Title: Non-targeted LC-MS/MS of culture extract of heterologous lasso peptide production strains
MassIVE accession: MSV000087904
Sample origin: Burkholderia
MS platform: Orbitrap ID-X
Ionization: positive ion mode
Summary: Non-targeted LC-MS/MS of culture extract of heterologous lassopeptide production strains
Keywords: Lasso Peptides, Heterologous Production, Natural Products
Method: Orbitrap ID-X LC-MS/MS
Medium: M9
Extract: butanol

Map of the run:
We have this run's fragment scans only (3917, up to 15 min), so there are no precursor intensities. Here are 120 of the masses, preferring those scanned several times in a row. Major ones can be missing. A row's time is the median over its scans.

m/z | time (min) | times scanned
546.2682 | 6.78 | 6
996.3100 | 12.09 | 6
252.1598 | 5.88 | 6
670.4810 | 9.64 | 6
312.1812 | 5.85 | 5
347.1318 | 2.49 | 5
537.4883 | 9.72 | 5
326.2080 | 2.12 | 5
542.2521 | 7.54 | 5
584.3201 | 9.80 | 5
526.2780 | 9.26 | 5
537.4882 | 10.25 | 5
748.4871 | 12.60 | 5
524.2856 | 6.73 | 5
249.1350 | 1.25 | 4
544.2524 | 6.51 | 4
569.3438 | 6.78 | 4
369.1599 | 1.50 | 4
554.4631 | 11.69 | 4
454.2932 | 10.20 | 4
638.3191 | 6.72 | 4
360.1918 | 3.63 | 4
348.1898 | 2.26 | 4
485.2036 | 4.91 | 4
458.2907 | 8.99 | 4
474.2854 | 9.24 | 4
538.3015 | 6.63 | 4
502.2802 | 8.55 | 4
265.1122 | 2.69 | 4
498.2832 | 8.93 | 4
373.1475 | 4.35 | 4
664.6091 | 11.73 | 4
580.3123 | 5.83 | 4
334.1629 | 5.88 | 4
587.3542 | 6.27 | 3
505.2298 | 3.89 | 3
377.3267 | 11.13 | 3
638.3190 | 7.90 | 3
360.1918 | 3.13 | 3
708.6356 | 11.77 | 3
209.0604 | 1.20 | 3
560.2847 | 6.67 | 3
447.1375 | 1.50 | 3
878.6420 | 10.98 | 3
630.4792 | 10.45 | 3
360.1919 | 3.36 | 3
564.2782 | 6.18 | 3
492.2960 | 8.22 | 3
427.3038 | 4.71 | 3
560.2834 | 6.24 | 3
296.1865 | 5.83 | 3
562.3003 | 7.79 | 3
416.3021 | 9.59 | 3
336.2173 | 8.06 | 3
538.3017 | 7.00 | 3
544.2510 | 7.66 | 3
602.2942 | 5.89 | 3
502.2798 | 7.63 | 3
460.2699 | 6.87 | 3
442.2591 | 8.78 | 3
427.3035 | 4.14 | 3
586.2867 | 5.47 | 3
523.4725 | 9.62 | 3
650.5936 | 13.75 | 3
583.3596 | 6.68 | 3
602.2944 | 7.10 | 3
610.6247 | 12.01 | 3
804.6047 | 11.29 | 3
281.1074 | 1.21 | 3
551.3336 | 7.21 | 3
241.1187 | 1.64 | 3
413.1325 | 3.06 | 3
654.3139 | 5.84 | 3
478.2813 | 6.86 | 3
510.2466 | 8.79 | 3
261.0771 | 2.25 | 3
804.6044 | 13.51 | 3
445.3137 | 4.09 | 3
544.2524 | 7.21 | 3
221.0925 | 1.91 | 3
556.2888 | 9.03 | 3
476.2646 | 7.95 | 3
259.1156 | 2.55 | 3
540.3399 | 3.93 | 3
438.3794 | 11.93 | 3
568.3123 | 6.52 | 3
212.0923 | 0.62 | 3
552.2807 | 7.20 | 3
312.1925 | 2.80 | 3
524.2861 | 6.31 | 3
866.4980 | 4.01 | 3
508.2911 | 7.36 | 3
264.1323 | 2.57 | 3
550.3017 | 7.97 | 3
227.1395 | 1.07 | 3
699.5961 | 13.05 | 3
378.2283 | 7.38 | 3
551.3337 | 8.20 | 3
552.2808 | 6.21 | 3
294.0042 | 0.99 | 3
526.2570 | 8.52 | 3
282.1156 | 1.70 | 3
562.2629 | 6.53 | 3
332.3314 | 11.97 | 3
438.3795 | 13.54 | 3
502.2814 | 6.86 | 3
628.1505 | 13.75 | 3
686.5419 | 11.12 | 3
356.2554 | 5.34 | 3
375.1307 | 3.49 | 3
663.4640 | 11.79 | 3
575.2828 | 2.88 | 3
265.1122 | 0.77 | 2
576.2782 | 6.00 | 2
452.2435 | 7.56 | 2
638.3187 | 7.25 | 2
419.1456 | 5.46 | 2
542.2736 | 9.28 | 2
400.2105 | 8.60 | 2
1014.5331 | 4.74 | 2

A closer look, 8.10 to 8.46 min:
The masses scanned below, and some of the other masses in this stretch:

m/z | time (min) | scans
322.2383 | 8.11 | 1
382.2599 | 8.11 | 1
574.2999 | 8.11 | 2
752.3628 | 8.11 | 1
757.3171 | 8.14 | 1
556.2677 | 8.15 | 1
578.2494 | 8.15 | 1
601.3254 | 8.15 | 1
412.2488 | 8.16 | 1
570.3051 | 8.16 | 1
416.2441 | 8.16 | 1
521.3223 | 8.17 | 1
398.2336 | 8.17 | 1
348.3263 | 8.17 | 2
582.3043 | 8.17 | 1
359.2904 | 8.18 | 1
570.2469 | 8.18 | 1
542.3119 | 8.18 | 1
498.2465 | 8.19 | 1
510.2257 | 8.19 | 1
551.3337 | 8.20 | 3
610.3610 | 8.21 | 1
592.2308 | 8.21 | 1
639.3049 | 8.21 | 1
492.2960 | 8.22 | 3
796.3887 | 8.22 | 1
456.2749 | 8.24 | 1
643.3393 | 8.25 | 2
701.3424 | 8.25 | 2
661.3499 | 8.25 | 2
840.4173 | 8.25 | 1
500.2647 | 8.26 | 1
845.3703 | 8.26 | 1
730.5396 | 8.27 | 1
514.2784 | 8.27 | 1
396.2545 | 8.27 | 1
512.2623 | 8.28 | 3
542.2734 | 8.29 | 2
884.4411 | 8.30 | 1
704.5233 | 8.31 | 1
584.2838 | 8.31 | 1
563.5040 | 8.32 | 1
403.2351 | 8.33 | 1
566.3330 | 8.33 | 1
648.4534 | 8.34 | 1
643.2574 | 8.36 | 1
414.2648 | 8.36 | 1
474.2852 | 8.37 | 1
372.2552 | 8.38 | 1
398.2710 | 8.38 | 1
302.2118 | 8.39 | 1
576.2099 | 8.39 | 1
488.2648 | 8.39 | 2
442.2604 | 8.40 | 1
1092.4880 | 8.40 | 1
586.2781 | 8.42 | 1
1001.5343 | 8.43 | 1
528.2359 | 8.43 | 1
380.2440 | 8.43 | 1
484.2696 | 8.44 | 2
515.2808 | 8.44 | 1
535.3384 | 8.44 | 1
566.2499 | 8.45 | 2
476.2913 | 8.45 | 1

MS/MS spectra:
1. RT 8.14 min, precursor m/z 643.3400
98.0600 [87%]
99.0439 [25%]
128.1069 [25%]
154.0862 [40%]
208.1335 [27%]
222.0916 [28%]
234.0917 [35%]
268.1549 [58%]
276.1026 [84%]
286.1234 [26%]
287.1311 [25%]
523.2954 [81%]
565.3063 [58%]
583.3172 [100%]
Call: Mass differences fit C2H4O2 to 583.3172. Fragments with one fitting formula: 154.0862 C8H12NO2+, 128.1069 C7H14NO+, 99.0439 C5H7O2+, 98.0600 C5H8NO+. Candidate ion formulas, none certain: C38H47N2O7+ 0.18. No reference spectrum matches.

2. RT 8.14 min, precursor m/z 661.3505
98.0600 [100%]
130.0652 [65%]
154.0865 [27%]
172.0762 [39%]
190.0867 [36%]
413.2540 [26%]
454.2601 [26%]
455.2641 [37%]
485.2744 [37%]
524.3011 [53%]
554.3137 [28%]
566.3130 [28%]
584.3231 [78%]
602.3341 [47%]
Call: Fragments with one fitting formula: 154.0865 C8H12NO2+, 130.0652 C9H8N+, 98.0600 C5H8NO+. No formula scored well. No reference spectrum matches.

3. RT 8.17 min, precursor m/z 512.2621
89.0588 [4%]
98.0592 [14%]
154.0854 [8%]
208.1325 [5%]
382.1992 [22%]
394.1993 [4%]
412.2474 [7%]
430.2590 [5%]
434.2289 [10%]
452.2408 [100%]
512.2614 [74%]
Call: C27H39NNaO7+; most likely C27H39NO7 as [M+Na]+. No structure assigned.
Annotated peaks:
- 98.0592 = C5H8NO+
- 154.0854 = C8H12NO2+
- 208.1325 = C12H18NO2+
- 382.1992 = C21H29NNaO4+
- 430.2590 = C25H36NO5+
- 434.2289 = C25H33NNaO4+
- 452.2408 = C25H35NNaO5+
- 512.2614 = C27H39NNaO7+ (precursor)
Chance of each structure for C27H39NO7 [M+Na]+:
- C=C1CC2(CO2)C(O)C(C=CC(C)=CCC2OC(C)C(NC(=O)C=CC(C)OC(C)=O)CC2C)O1 0.21
- CC(=O)OC(C)C=CC(=O)NC1CCC(CC=C(C)C=CC2OC3(CC3)CC3(CO3)C2O)OC1C 0.04
- CC(=O)OC(C)C=CC(=O)NC1CC(C)C(C(O)C=C(C)C=CC2CC3(C=C(C)O2)CO3)OC1C (in silico) 0.03
- CC(=O)OC(C)C=CC(=O)NC1CC(C)C(CC=C(C)C=CC2CC3(CO3)CC3(CO3)O2)OC1C (in silico) 0.03
- something else 0.69

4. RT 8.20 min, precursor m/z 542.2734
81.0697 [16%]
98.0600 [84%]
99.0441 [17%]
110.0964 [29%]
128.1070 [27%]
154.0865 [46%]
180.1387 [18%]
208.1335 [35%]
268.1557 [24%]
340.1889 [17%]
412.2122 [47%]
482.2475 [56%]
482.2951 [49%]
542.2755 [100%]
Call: Fragments with one fitting formula: 154.0865 C8H12NO2+, 128.1070 C7H14NO+, 110.0964 C7H12N+, 99.0441 C5H7O2+, 98.0600 C5H8NO+, 81.0697 C6H9+. No formula scored well. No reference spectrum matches.

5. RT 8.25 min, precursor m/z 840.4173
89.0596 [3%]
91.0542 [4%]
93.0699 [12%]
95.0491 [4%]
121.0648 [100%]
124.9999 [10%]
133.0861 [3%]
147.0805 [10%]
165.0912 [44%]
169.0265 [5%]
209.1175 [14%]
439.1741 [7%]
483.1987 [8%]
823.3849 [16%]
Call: Fragments with one fitting formula: 121.0648 C8H9O+, 93.0699 C7H9+. No formula scored well. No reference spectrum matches.

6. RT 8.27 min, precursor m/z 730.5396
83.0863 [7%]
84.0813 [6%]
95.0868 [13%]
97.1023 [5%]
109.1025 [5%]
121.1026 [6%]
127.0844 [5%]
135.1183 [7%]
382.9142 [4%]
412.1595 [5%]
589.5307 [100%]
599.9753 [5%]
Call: Composition C40H77NO8P+; not identified further. Likely class: Glycerophospholipids.
Annotated peaks:
- 83.0863 = C6H11+
- 84.0813 = C5H10N+
- 589.5307 = C35H74O4P+

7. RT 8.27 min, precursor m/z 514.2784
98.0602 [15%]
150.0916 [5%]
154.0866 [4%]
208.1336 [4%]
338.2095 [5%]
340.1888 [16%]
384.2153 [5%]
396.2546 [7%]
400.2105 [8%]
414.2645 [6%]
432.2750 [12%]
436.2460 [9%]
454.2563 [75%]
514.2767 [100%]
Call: C27H41NNaO7+; most likely C27H41NO7 as [M+Na]+. No structure assigned.
Annotated peaks:
- 98.0602 = C5H8NO+
- 150.0916 = C9H12NO+
- 154.0866 = C8H12NO2+
- 208.1336 = C12H18NO2+
- 338.2095 = C20H29NNaO2+
- 340.1888 = C19H27NNaO3+
- 396.2546 = C25H34NO3+
- 414.2645 = C25H36NO4+
- 432.2750 = C25H38NO5+
- 436.2460 = C25H35NNaO4+
- 454.2563 = C25H37NNaO5+
- 514.2767 = C27H41NNaO7+ (precursor)
Chance of each structure for C27H41NO7 [M+Na]+:
- CC(=O)OC(C)C=CC(=O)NC1CC(C)C(CC=C(C)C=CC2CC3(CO3)CC(C)(O)O2)OC1C 0.34
- CC(=O)OC(C)C=CC(=O)NC1CC(C)C(CC=C(C)C=CC2OC(C)CC3(CO3)C2O)OC1C 0.13
- CC(=O)OCC=CC(=O)NC1CC(C)C(CC=C(C)C=CC2OC(C)(C)CC3(CO3)C2O)OC1C 0.06
- CC(=O)OC(C)C=CC(=O)NC1CC(C)C(CC=C(C)C=CC2OCCC3(OC3C)C2O)OC1C 0.05
- CC(=O)OC(C)C=CC(=O)NC1CCC(CC=C(C)C=CC2OC(C)(C)CC3(CO3)C2O)OC1C 0.05
- something else 0.37

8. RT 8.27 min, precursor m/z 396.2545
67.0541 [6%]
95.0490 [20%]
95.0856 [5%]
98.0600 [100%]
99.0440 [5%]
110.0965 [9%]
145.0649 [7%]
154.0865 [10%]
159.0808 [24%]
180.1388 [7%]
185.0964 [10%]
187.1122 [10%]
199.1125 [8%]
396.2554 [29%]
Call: Tentative composition C25H34NO3+.
Annotated peaks:
- 67.0541 = C5H7+
- 95.0490 = C6H7O+
- 95.0856 = C7H11+
- 98.0600 = C5H8NO+
- 99.0440 = C5H7O2+
- 110.0965 = C7H12N+
- 145.0649 = C10H9O+
- 154.0865 = C8H12NO2+
- 159.0808 = C11H11O+
- 180.1388 = C11H18NO+
- 185.0964 = C13H13O+
- 187.1122 = C13H15O+
- 199.1125 = C14H15O+
- 396.2554 = C25H34NO3+ (precursor)

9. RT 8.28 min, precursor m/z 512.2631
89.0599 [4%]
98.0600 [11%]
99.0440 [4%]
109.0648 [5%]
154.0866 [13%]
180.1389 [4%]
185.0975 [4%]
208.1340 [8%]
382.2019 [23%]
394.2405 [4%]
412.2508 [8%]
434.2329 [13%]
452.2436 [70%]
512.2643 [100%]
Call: C27H39NNaO7+; most likely C27H39NO7 as [M+Na]+. No structure assigned.
Annotated peaks:
- 98.0600 = C5H8NO+
- 99.0440 = C5H7O2+
- 109.0648 = C7H9O+
- 154.0866 = C8H12NO2+
- 180.1389 = C11H18NO+
- 208.1340 = C12H18NO2+
- 382.2019 = C23H28NO4+
- 434.2329 = C27H32NO4+
- 452.2436 = C27H34NO5+
- 512.2643 = C27H39NNaO7+ (precursor)
Chance of each structure for C27H39NO7 [M+Na]+:
- C=C1CC2(CO2)C(O)C(C=CC(C)=CCC2OC(C)C(NC(=O)C=CC(C)OC(C)=O)CC2C)O1 0.21
- CC(=O)OC(C)C=CC(=O)NC1CCC(CC=C(C)C=CC2OC3(CC3)CC3(CO3)C2O)OC1C 0.04
- CC(=O)OC(C)C=CC(=O)NC1CC(C)C(C(O)C=C(C)C=CC2CC3(C=C(C)O2)CO3)OC1C (in silico) 0.03
- CC(=O)OC(C)C=CC(=O)NC1CC(C)C(CC=C(C)C=CC2CC3(CO3)CC3(CO3)O2)OC1C (in silico) 0.03
- something else 0.69

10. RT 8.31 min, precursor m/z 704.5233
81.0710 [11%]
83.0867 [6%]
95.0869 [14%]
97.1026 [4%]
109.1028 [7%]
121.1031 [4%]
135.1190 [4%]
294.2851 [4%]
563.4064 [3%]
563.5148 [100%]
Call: Composition C38H75NO8P+; not identified further.
Annotated peaks:
- 563.5148 = C33H72O4P+

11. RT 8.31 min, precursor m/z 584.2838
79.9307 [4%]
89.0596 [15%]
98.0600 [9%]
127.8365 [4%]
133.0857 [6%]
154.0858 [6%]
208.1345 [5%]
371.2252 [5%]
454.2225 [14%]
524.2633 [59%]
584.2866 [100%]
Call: Mass differences fit C2H4O2 to 524.2633. Fragments with one fitting formula: 133.0857 C6H13O3+, 98.0600 C5H8NO+, 89.0596 C4H9O2+. No formula scored well. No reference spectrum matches.

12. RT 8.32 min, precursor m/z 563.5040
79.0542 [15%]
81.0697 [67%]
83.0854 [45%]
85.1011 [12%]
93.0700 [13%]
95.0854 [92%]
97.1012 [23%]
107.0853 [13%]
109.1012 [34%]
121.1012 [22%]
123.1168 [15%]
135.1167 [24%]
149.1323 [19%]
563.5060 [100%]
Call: Tentative composition C36H67O4+.
Annotated peaks:
- 79.0542 = C6H7+
- 81.0697 = C6H9+
- 83.0854 = C6H11+
- 85.1011 = C6H13+
- 93.0700 = C7H9+
- 95.0854 = C7H11+
- 97.1012 = C7H13+
- 107.0853 = C8H11+
- 109.1012 = C8H13+
- 121.1012 = C9H13+
- 123.1168 = C9H15+
- 135.1167 = C10H15+
- 149.1323 = C11H17+
- 563.5060 = C36H67O4+ (precursor)

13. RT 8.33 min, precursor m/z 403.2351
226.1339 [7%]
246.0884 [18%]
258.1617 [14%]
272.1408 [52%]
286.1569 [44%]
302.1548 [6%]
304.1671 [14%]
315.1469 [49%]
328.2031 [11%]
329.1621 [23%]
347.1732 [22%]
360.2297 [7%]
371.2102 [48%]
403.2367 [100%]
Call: Mass differences fit HNCO to 360.2297, C2H5NO2 to 328.2031. No formula scored well. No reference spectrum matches.

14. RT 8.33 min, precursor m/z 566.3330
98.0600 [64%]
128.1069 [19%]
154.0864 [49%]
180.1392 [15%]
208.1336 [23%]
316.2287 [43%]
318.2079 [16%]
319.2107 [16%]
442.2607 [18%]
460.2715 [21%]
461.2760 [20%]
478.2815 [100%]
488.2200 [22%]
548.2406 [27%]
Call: C30H48NO9+; most likely C30H47NO9 as [M+H]+. No structure assigned.
Annotated peaks:
- 98.0600 = C5H8NO+
- 128.1069 = C7H14NO+
- 154.0864 = C8H12NO2+
- 180.1392 = C11H18NO+
- 208.1336 = C12H18NO2+
- 319.2107 = C16H31O6+
- 461.2760 = C23H41O9+
- 478.2815 = C26H40NO7+

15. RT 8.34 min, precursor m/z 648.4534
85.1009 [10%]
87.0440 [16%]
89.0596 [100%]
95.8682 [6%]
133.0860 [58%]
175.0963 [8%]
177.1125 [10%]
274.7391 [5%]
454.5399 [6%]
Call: C30H66NO13+; most likely C30H62O13 as [M+NH4]+. No structure assigned. Likely class: Organooxygen compounds.
Annotated peaks:
- 85.1009 = C6H13+
- 87.0440 = C4H7O2+
- 89.0596 = C4H9O2+
- 133.0860 = C6H13O3+
- 175.0963 = C8H15O4+
- 177.1125 = C8H17O4+
Chance of each structure for C30H62O13 [M+NH4]+:
- CC(CO)OCC(C)OCC(C)OCC(C)OCC(C)OCC(C)OCCOCCOCCOCCOCCOCCO (in silico) 0.10
- CCCCCCOCCOCCOCCOCCOCCOCCOCCOCCOCCOCCOCCOCCO 0.03
- something else 0.87

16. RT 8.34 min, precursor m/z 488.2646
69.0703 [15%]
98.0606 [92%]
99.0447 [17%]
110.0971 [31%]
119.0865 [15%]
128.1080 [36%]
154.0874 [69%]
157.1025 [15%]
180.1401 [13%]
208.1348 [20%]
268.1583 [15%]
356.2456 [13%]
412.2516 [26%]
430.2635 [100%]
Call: Composition C27H38NO7+; not identified further. A better scan would help confirm this.

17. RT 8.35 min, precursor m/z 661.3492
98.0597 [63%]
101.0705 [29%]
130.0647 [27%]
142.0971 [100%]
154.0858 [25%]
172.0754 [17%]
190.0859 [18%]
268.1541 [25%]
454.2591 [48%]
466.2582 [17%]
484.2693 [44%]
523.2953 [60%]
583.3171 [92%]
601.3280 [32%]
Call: Mass differences fit C2H4O2 to 601.3280. Fragments with one fitting formula: 142.0971 C6H12N3O+, 130.0647 C9H8N+, 101.0705 C4H9N2O+. Candidate ion formulas, none certain: C30H53N4O10S+ 0.09. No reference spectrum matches.

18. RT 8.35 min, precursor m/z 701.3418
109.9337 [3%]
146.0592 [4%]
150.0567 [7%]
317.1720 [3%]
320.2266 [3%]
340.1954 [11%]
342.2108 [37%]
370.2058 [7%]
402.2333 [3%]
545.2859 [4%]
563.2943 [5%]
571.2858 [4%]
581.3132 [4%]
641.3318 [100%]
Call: Candidate ion formulas, none certain: C41H47F2N2O6+ 0.84. The first would be C41H46F2N2O6 as [M+H]+. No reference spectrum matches.

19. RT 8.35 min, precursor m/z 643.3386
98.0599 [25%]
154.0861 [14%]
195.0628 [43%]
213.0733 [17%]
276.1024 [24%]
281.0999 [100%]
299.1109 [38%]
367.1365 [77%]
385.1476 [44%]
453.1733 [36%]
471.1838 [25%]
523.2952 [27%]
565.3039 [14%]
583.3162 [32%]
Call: Mass differences fit C2H4O2 to 583.3162. Fragments with one fitting formula: 154.0861 C8H12NO2+, 98.0599 C5H8NO+. No formula scored well. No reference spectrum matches.

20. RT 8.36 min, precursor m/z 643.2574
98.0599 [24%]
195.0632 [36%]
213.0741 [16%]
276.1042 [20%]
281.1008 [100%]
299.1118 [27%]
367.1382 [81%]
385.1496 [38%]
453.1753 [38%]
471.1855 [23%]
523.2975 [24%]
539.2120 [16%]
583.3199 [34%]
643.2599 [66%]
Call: [M+Na]+ of C28H44O15, probably CC(O)CC(=O)OC(C)CC(=O)OC(C)CC(=O)OC(C)CC(=O)OC(C)CC(=O)OC(C)CC(=O)OC(C)CC(=O)O. Likely class: Carboxylic acids and derivatives. A better scan would help confirm this.
Annotated peaks:
- 195.0632 = C8H12NaO4+
- 213.0741 = C8H14NaO5+
- 281.1008 = C14H17O6+
- 299.1118 = C14H19O7+
- 367.1382 = C18H23O8+
- 385.1496 = C18H25O9+
- 453.1753 = C22H29O10+
- 643.2599 = C28H44NaO15+ (precursor)
Chance of each structure for C28H44O15 [M+Na]+:
- CC(O)CC(=O)OC(C)CC(=O)OC(C)CC(=O)OC(C)CC(=O)OC(C)CC(=O)OC(C)CC(=O)OC(C)CC(=O)O 0.74
- something else 0.26

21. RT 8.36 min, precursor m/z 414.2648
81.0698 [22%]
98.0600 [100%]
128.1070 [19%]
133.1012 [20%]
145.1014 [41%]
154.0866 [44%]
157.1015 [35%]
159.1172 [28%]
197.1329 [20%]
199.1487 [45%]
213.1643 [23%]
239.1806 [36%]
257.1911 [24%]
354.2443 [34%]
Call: Composition C25H36NO4+; not identified further.
Annotated peaks:
- 81.0698 = C6H9+
- 98.0600 = C5H8NO+
- 128.1070 = C7H14NO+
- 133.1012 = C10H13+
- 145.1014 = C11H13+
- 154.0866 = C8H12NO2+
- 157.1015 = C12H13+
- 159.1172 = C12H15+
- 197.1329 = C15H17+
- 199.1487 = C15H19+
- 213.1643 = C16H21+
- 257.1911 = C18H25O+
- 354.2443 = C23H32NO2+

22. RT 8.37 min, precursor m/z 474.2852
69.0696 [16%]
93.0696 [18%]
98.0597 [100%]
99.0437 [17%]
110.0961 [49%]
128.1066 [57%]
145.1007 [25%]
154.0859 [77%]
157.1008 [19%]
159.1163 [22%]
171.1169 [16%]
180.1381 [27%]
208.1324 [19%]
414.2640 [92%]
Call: Tentatively CC(=O)OC(C)C=CC(=O)NC1CC(C)C(CC=C(C)C=CC2OC(C)CC3(CO3)C2O)OC1C or a related isomer (C27H41NO7, [M+H-H2O]+).
Annotated peaks:
- 69.0696 = C5H9+
- 93.0696 = C7H9+
- 98.0597 = C5H8NO+
- 99.0437 = C5H7O2+
- 110.0961 = C7H12N+
- 128.1066 = C7H14NO+
- 145.1007 = C11H13+
- 154.0859 = C8H12NO2+
- 157.1008 = C12H13+
- 159.1163 = C12H15+
- 171.1169 = C13H15+
- 180.1381 = C11H18NO+
- 208.1324 = C12H18NO2+
- 414.2640 = C25H36NO4+
Chance of each structure:
- CC(=O)OC(C)C=CC(=O)NC1CC(C)C(CC=C(C)C=CC2OC(C)CC3(CO3)C2O)OC1C as [M+H-H2O]+ 0.11
- CC(=O)OC(C)C=CC(=O)NC1CC(C)C(CC=C(C)C=CC2CC3(CO3)CC(C)(O)O2)OC1C as [M+H-H2O]+ 0.04
- CC(=O)OC(C)C=CC(=O)NC1CC(C)C(CC=C(C)C=CC2CC3(C=C(C)O2)CO3)OC1C as [M+H]+ (in silico) 0.03
- something else 0.82

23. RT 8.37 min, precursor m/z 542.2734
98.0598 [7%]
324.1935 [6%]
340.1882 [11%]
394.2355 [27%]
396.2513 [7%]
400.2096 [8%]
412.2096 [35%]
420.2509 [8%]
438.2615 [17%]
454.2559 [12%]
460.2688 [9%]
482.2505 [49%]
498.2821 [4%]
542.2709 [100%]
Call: Tentatively Thailanstatin D, CC(=O)OC(C)C=CC(=O)NC1CC(C)C(CC=C(C)C=CC2CC3(CO3)CC(CC(=O)O)O2)OC1C or a related isomer (C28H41NO8, [M+Na]+).
Annotated peaks:
- 98.0598 = C5H8NO+
- 324.1935 = C19H27NNaO2+
- 340.1882 = C19H27NNaO3+
- 394.2355 = C23H33NNaO3+
- 396.2513 = C23H35NNaO3+
- 400.2096 = C21H31NNaO5+
- 412.2096 = C22H31NNaO5+
- 420.2509 = C25H35NNaO3+
- 438.2615 = C25H37NNaO4+
- 454.2559 = C25H37NNaO5+
- 482.2505 = C26H37NNaO6+
- 498.2821 = C27H41NNaO6+
- 542.2709 = C28H41NNaO8+ (precursor)
Chance of each structure for C28H41NO8 [M+Na]+:
- Thailanstatin D, CC(=O)OC(C)C=CC(=O)NC1CC(C)C(CC=C(C)C=CC2CC3(CO3)CC(CC(=O)O)O2)OC1C 0.28
- Spliceostatin D, C=C1CC(CC(=O)O)OC(C=CC(C)=CCC2OC(C)C(NC(=O)C=CC(C)OC(C)=O)CC2C)C1O 0.07
- C=C1OC12CC(C)(O)OC(C=CC(C)=CCC1OC(C)C(NC(=O)C=CC(C)OC(C)=O)CC1C)C2O 0.05
- something else 0.60

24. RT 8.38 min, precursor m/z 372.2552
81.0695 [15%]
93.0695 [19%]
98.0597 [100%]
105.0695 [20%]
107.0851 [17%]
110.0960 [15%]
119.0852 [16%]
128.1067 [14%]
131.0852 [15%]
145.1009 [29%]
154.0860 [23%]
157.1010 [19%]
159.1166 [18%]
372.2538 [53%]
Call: Composition C23H34NO3+; not identified further.
Annotated peaks:
- 81.0695 = C6H9+
- 93.0695 = C7H9+
- 98.0597 = C5H8NO+
- 105.0695 = C8H9+
- 107.0851 = C8H11+
- 110.0960 = C7H12N+
- 119.0852 = C9H11+
- 128.1067 = C7H14NO+
- 131.0852 = C10H11+
- 145.1009 = C11H13+
- 154.0860 = C8H12NO2+
- 157.1010 = C12H13+
- 159.1166 = C12H15+
- 372.2538 = C23H34NO3+ (precursor)

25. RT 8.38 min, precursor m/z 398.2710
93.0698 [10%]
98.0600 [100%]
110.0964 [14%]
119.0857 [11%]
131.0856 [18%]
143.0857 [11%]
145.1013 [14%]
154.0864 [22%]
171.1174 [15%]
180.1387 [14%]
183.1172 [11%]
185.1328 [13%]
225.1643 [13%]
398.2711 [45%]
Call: Tentative composition C25H36NO3+.
Annotated peaks:
- 93.0698 = C7H9+
- 98.0600 = C5H8NO+
- 110.0964 = C7H12N+
- 119.0857 = C9H11+
- 131.0856 = C10H11+
- 143.0857 = C11H11+
- 145.1013 = C11H13+
- 154.0864 = C8H12NO2+
- 171.1174 = C13H15+
- 180.1387 = C11H18NO+
- 183.1172 = C14H15+
- 185.1328 = C14H17+
- 225.1643 = C17H21+
- 398.2711 = C25H36NO3+ (precursor)

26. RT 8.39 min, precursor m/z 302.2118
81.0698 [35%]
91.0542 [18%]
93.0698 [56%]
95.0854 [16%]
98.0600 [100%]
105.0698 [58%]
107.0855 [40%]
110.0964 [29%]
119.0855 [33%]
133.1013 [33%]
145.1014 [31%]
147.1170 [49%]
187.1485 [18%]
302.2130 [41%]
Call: C19H28NO2+; most likely C19H27NO2 as [M+H]+. No structure assigned.
Annotated peaks:
- 81.0698 = C6H9+
- 91.0542 = C7H7+
- 93.0698 = C7H9+
- 95.0854 = C7H11+
- 98.0600 = C5H8NO+
- 105.0698 = C8H9+
- 107.0855 = C8H11+
- 110.0964 = C7H12N+
- 119.0855 = C9H11+
- 133.1013 = C10H13+
- 145.1014 = C11H13+
- 147.1170 = C11H15+
- 187.1485 = C14H19+
- 302.2130 = C19H28NO2+ (precursor)

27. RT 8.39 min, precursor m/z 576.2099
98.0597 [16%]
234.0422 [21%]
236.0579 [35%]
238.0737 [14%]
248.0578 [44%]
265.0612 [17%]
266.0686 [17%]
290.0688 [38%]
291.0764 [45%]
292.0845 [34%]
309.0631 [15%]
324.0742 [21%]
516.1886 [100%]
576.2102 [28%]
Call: Mass differences fit C2H4O2 to 516.1886. No formula scored well. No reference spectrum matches.

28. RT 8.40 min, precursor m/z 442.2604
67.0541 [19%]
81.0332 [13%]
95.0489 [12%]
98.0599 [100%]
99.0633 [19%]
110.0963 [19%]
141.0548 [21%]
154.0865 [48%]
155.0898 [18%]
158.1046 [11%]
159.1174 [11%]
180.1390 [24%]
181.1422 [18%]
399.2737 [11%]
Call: Tentative composition C26H36NO5+. Possibly formed in the source.
Annotated peaks:
- 67.0541 = C5H7+
- 81.0332 = C5H5O+
- 95.0489 = C6H7O+
- 98.0599 = C5H8NO+
- 110.0963 = C7H12N+
- 141.0548 = C7H9O3+
- 154.0865 = C8H12NO2+
- 159.1174 = C12H15+
- 180.1390 = C11H18NO+

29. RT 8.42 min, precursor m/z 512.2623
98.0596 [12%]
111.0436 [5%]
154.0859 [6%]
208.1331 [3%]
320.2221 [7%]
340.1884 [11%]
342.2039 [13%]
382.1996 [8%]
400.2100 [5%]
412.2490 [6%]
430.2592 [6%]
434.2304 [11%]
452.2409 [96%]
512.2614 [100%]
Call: Tentatively C=C1CC2(CO2)C(O)C(C=CC(C)=CCC2OC(C)C(NC(=O)C=CC(C)OC(C)=O)CC2C)O1 or a related isomer (C27H39NO7, [M+Na]+).
Annotated peaks:
- 98.0596 = C5H8NO+
- 111.0436 = C6H7O2+
- 154.0859 = C8H12NO2+
- 320.2221 = C19H30NO3+
- 340.1884 = C19H27NNaO3+
- 342.2039 = C19H29NNaO3+
- 412.2490 = C25H34NO4+
- 430.2592 = C25H36NO5+
- 452.2409 = C25H35NNaO5+
- 512.2614 = C27H39NNaO7+ (precursor)
Chance of each structure for C27H39NO7 [M+Na]+:
- C=C1CC2(CO2)C(O)C(C=CC(C)=CCC2OC(C)C(NC(=O)C=CC(C)OC(C)=O)CC2C)O1 0.38
- CC(=O)OC(C)C=CC(=O)NC1CCC(CC=C(C)C=CC2OC3(CC3)CC3(CO3)C2O)OC1C 0.08
- something else 0.54

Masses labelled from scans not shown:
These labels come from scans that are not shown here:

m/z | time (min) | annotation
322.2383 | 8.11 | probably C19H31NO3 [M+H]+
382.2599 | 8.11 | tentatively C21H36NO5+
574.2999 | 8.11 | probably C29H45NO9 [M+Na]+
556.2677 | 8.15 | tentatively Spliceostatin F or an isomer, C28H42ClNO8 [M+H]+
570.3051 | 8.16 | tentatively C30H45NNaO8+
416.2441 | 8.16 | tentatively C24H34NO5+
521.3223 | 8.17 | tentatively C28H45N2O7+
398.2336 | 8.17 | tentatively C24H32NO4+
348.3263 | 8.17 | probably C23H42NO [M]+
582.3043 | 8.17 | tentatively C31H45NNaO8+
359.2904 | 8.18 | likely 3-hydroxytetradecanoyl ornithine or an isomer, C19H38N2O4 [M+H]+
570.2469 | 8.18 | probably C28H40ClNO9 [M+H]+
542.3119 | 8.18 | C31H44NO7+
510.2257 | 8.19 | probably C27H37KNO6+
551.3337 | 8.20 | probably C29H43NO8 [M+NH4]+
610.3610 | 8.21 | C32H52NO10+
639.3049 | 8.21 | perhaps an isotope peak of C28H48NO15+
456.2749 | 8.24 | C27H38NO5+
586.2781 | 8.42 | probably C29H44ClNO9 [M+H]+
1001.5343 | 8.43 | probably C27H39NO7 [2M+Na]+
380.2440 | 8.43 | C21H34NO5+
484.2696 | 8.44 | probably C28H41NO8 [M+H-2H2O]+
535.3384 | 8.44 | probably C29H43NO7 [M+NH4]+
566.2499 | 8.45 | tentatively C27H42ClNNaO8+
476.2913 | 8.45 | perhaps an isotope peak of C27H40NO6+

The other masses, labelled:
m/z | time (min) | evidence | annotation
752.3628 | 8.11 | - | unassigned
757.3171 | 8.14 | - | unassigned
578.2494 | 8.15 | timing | probably [M+Na]+ of the molecule that gives 556.2677 (tentatively Spliceostatin F or an isomer)
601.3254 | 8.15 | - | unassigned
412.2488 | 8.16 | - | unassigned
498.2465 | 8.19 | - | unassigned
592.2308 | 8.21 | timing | probably [M+Na]+ of the molecule that gives 570.2469 (C28H40ClNO9)
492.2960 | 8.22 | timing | probably [M+H]+ of the molecule that gives 514.2784 (C27H41NO7)
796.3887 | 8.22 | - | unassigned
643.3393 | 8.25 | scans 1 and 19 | unassigned
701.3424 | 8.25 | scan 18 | unassigned
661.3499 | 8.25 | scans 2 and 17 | unassigned
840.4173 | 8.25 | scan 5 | unassigned
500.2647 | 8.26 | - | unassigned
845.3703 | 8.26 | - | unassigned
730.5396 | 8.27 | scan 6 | C40H77NO8P+
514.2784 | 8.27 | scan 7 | probably C27H41NO7 [M+Na]+
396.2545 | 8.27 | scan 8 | tentatively C25H34NO3+
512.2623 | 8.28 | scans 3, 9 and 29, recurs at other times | tentatively C=C1CC2(CO2)C(O)C(C=CC(C)=CCC2OC(C)C(NC(=O)C=CC(C)OC(C)=O)CC2C)O1 or an isomer, C27H39NO7 [M+Na]+ (perhaps background, or a peak's tail)
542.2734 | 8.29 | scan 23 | tentatively Thailanstatin D or an isomer, C28H41NO8 [M+Na]+
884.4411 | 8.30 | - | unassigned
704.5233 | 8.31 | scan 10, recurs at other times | C38H75NO8P+ (perhaps background, or a peak's tail)
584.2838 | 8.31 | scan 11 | unassigned
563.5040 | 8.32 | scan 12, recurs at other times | tentatively C36H67O4+ (perhaps background, or a peak's tail)
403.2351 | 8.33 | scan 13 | unassigned
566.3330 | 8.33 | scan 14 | probably C30H47NO9 [M+H]+
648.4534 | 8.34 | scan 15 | probably C30H62O13 [M+NH4]+
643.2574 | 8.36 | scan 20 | likely CC(O)CC(=O)OC(C)CC(=O)OC(C)CC(=O)OC(C)CC(=O)OC(C)CC(=O)OC(C)CC(=O)OC(C)CC(=O)O, C28H44O15 [M+Na]+, usually a lab contaminant
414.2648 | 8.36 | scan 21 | C25H36NO4+
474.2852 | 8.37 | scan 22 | tentatively CC(=O)OC(C)C=CC(=O)NC1CC(C)C(CC=C(C)C=CC2OC(C)CC3(CO3)C2O)OC1C or an isomer, C27H41NO7 [M+H-H2O]+
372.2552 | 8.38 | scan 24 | C23H34NO3+
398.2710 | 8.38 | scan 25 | tentatively C25H36NO3+
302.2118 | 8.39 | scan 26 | probably C19H27NO2 [M+H]+
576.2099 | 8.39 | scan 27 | unassigned
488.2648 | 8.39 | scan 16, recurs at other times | probably C27H38NO7+ (perhaps background, or a peak's tail)
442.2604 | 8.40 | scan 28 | tentatively C26H36NO5+
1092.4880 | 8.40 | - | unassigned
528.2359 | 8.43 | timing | probably [M+K]+ of the molecule that gives 1001.5343 (C27H39NO7)
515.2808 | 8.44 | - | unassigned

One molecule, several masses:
- At 8.15 min, 2 masses probably come from one molecule, tentatively Spliceostatin F or an isomer (C28H42ClNO8): 556.2677 [M+H]+ and 578.2494 [M+Na]+.
- At 8.18 min, 2 masses probably come from one molecule, C28H40ClNO9: 570.2469 [M+H]+ and 592.2308 [M+Na]+.
- At 8.27 min, 2 masses probably come from one molecule, C27H41NO7: 514.2784 [M+Na]+ and 492.2960 [M+H]+.
- At 8.43 min, 2 masses probably come from one molecule, C27H39NO7: 1001.5343 [2M+Na]+ and 528.2359 [M+K]+.